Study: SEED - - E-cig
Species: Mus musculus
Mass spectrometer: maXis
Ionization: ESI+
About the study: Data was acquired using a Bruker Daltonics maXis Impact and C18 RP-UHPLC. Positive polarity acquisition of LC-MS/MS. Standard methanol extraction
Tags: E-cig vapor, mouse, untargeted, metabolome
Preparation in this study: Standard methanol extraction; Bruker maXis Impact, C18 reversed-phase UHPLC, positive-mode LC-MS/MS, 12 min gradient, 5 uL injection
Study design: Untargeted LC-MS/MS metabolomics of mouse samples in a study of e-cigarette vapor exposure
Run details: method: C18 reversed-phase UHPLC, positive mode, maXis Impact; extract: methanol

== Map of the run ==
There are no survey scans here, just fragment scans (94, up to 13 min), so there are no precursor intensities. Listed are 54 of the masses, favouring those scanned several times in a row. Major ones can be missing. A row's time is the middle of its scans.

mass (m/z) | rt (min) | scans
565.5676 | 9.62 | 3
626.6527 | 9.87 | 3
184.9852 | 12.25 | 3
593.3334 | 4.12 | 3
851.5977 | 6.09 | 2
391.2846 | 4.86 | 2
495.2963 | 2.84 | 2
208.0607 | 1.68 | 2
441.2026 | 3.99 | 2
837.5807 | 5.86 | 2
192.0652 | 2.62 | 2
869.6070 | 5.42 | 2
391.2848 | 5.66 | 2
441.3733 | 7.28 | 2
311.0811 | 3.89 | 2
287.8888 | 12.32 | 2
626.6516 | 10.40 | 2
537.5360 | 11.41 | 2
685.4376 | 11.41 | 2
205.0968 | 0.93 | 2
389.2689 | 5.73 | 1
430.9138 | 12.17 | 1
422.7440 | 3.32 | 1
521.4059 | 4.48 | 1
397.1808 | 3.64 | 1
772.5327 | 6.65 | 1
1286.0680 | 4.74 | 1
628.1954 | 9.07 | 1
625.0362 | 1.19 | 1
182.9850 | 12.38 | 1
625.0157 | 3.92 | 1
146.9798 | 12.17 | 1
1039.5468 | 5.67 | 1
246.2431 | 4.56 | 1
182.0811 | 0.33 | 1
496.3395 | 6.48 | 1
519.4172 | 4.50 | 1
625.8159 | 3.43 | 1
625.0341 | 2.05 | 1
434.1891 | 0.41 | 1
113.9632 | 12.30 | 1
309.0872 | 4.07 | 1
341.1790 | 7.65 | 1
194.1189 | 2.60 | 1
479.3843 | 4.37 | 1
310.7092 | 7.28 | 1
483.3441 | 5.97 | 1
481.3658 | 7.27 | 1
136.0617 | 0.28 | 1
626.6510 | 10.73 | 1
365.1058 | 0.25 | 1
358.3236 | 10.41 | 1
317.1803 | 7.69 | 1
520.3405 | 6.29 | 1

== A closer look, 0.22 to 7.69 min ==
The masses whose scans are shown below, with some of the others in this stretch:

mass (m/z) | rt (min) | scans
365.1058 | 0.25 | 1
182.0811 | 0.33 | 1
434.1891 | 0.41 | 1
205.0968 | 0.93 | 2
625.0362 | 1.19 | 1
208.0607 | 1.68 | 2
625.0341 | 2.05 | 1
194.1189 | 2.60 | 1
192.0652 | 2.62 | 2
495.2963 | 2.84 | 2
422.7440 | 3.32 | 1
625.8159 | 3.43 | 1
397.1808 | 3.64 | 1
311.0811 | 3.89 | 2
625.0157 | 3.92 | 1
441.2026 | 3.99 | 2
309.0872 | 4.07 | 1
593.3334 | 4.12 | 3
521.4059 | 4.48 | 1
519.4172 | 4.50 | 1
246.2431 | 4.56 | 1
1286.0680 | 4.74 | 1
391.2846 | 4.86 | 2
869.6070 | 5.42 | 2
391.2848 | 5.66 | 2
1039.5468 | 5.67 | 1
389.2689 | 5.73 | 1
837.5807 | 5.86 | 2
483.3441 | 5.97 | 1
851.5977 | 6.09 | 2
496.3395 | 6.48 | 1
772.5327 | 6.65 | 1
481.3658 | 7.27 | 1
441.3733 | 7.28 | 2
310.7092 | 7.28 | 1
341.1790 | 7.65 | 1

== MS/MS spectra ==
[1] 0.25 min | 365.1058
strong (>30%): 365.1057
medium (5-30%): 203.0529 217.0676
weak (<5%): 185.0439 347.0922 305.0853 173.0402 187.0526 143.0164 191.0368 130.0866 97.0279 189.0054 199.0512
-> Ion C12H22NaO11+, likely [M+Na]+ of C12H22O11; structure open. (p = 0.81).
Fragment ions:
- 365.1057 = C12H22NaO11+ precursor
- 347.0922 = C12H20NaO10+ loss of H2O
- 217.0676 = C7H14NaO6+
- 203.0529 = C6H12NaO6+
- 185.0439 = C8H9O5+
- 97.0279 = C5H5O2+

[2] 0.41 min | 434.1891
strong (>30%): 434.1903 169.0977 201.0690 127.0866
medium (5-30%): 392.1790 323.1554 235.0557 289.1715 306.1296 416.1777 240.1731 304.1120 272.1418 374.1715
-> Ion C17H32N5O4S2+, likely [M+H]+ of C17H31N5O4S2; structure open. A better scan would help confirm this. (p = 0.80).
Fragment ions:
- 434.1903 = C17H32N5O4S2+ precursor
- 416.1777 = C17H30N5O3S2+ loss of H2O
- 392.1790 = C15H30N5O3S2+ loss of C2H2O
- 306.1296 = C12H24N3O2S2+
- 272.1418 = C12H22N3O2S+
- 235.0557 = C8H15N2O2S2+
- 169.0977 = C8H13N2O2+
- 127.0866 = C6H11N2O+

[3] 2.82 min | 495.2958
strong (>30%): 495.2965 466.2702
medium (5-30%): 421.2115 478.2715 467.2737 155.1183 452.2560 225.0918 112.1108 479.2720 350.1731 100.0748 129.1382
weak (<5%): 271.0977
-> Ion C28H39N4O4+, likely [M+H]+ of C28H38N4O4; structure open. (p = 0.75). Likely class: Macrolactams.
Candidates for C28H38N4O4 [M+H]+, with the chance of each:
- O=C1CC2NCCCNCCCCN(CCCN1)C(=O)CCc1ccc(O)c(c1)Oc1ccc2cc1 (in silico): 0.17
- other: 0.83
Fragment ions:
- 495.2965 = C28H39N4O4+ precursor
- 478.2715 = C28H36N3O4+ loss of NH3
- 466.2702 = C27H36N3O4+ loss of CH3N
- 452.2560 = C26H34N3O4+ loss of C2H5N
- 421.2115 = C25H29N2O4+ loss of C3H10N2
- 225.0918 = C15H13O2+
- 155.1183 = C8H15N2O+
- 129.1382 = C7H17N2+
- 100.0748 = C5H10NO+

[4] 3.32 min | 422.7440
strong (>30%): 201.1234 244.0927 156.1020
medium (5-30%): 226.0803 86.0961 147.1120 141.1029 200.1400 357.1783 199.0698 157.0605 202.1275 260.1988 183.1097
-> Low-mass fragments fit 157.0605 C6H9N2O3+, 147.1120 C6H15N2O2+, 141.1029 C7H13N2O+, 86.0961 C5H12N+. No confident formula. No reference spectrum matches.

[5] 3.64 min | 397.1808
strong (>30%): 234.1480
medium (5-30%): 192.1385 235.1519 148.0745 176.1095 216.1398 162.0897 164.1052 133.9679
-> Tentative composition C19H29N2O5S+. (p = 0.56).
Fragment ions:
- 234.1480 = C14H20NO2+
- 192.1385 = C12H18NO+
- 176.1095 = C8H18NOS+
- 148.0745 = C9H10NO+

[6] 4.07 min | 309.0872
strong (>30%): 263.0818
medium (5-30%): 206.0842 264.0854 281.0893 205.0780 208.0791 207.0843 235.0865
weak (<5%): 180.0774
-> Likely Flazin, O=C(O)c1cc2c([nH]c3ccccc32)c(-c2ccc(CO)o2)n1 (C17H12N2O4, [M+H]+). (p = 0.81). Likely class: Harmala alkaloids.
Candidates for C17H12N2O4 [M+H]+, with the chance of each:
- Flazin, O=C(O)c1cc2c([nH]c3ccccc32)c(-c2ccc(CO)o2)n1: 0.81
- other: 0.19
Fragment ions:
- 263.0818 = C16H11N2O2+ loss of CH2O2
- 235.0865 = C15H11N2O+ loss of C2H2O3
- 206.0842 = C14H10N2+•

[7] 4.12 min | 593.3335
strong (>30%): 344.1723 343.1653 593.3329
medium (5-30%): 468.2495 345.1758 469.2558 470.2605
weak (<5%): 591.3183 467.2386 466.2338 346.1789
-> Ion C33H45N4O6+, likely [M+H]+ of C33H44N4O6; structure open. (p = 0.88). Likely class: Tetrapyrroles and derivatives.
Candidates for C33H44N4O6 [M+H]+, with the chance of each:
- CCC1=C(C)C(=O)NC1CC1=NC(=Cc2[nH]c(CC3NC(=O)C(CC)C3C)c(C)c2CCC(=O)O)C(CCC(=O)O)=C1C (in silico): 0.12
- CCC=C(C)C(Cc1[nH]c(C=C2N=C(CC3NC(=O)C(C)=C3CC)C(C)=C2CCC(=O)O)c(CCC(=O)O)c1C)NC=O: 0.04
- other: 0.84
Fragment ions:
- 593.3329 = C33H45N4O6+ precursor
- 469.2558 = C28H37O6+
- 468.2495 = C26H34N3O5+
- 344.1723 = C19H24N2O4+•
- 343.1653 = C19H23N2O4+

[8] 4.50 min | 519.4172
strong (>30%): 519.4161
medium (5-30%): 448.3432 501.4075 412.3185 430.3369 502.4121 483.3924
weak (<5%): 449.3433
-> Tentative composition C31H55N2O4+. A better scan would help confirm this. (p = 0.68).
Fragment ions:
- 519.4161 = C31H55N2O4+ precursor
- 502.4121 = C31H54N2O3+•
- 501.4075 = C31H53N2O3+ loss of H2O
- 483.3924 = C31H51N2O2+ loss of 2 H2O
- 448.3432 = C27H46NO4+ loss of C4H9N

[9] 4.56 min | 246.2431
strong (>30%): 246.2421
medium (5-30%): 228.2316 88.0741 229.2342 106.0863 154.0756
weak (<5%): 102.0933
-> Composition C14H32NO2+; not identified further. A better scan would help confirm this.

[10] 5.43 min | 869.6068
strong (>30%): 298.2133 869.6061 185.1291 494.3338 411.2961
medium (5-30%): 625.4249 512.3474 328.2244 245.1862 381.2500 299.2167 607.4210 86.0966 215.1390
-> Ion C43H81N8O10+, likely [M+H]+ of C43H80N8O10; structure open. (p = 0.87). Likely class: Carboxylic acids and derivatives.
Fragment ions:
- 869.6061 = C43H81N8O10+ precursor
- 298.2133 = C15H28N3O3+
- 245.1862 = C12H25N2O3+
- 215.1390 = C10H19N2O3+
- 185.1291 = C9H17N2O2+
- 86.0966 = C5H12N+

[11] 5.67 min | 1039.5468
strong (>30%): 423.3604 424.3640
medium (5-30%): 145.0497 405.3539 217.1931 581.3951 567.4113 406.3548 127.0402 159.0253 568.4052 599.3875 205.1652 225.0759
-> No confident formula. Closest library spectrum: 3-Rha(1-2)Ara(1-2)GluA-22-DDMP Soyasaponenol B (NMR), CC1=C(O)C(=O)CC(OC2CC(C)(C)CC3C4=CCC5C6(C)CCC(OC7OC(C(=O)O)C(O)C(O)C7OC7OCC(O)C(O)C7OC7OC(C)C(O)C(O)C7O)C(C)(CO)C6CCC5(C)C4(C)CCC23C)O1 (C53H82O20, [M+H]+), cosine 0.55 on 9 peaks; too weak to name it.

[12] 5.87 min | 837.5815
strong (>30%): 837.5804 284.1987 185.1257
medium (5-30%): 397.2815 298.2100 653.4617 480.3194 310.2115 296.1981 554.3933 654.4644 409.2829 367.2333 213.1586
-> Tentative composition C42H77N8O9+. (p = 0.65).
Fragment ions:
- 837.5804 = C42H77N8O9+ precursor
- 310.2115 = C16H28N3O3+
- 213.1586 = C11H21N2O2+

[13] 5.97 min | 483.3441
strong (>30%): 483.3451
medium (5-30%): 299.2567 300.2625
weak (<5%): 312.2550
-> Tentative composition C29H48NaO4+. This ion alone may not settle the call. (p = 0.76).
Fragment ions:
- 483.3451 = C29H48NaO4+ precursor
- 299.2567 = C18H35O3+

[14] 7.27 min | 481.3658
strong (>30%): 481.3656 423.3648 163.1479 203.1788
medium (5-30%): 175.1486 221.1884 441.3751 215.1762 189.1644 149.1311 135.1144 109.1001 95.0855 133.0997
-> Ion C30H50NaO3+, likely [M+Na]+ of C30H50O3; structure open. (p = 0.86).
Fragment ions:
- 481.3656 = C30H50NaO3+ precursor
- 441.3751 = C30H49O2+ loss of HNaO
- 203.1788 = C15H23+
- 189.1644 = C14H21+
- 175.1486 = C13H19+
- 163.1479 = C12H19+
- 109.1001 = C8H13+
- 95.0855 = C7H11+

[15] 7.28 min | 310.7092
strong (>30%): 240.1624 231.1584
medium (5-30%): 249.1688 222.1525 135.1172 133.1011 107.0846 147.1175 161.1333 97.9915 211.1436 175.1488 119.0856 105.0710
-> No confident formula. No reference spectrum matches.

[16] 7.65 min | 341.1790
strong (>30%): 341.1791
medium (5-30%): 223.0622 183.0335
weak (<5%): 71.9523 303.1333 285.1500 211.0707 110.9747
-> Reads as siloxane background ion. A better scan would help confirm this. (p = 0.93)

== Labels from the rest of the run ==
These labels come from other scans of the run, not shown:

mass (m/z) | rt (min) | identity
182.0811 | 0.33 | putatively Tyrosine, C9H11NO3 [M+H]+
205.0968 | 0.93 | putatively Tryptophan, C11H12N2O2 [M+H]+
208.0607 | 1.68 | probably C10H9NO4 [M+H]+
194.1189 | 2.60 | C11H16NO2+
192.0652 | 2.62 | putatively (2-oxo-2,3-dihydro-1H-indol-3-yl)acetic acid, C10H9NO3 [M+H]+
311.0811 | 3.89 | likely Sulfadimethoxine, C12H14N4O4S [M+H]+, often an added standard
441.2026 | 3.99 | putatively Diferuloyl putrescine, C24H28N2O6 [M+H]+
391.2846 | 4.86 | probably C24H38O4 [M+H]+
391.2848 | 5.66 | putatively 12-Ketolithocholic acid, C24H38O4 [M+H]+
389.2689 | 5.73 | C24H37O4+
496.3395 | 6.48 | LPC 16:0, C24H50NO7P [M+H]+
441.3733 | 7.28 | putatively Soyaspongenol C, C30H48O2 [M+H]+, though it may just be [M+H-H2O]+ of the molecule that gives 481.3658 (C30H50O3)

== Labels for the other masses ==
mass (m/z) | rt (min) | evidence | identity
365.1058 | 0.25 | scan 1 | probably C12H22O11 [M+Na]+
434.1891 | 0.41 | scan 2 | probably C17H31N5O4S2 [M+H]+
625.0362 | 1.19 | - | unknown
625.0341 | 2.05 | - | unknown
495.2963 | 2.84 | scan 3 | probably C28H38N4O4 [M+H]+
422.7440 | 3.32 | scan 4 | unknown
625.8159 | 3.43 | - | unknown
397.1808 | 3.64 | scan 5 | tentatively C19H29N2O5S+
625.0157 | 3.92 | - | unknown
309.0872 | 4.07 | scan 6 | likely Flazin, C17H12N2O4 [M+H]+
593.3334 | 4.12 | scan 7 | probably C33H44N4O6 [M+H]+
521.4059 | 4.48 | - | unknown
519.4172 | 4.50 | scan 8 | tentatively C31H55N2O4+
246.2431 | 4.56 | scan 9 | probably C14H32NO2+
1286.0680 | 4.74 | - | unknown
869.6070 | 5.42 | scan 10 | probably C43H80N8O10 [M+H]+
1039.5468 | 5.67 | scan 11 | unknown
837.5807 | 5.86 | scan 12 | tentatively C42H77N8O9+
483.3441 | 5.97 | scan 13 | tentatively C29H48NaO4+
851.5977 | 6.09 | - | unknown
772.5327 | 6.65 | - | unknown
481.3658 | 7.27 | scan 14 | probably C30H50O3 [M+Na]+
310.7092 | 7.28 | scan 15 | unknown
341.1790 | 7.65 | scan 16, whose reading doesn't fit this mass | unknown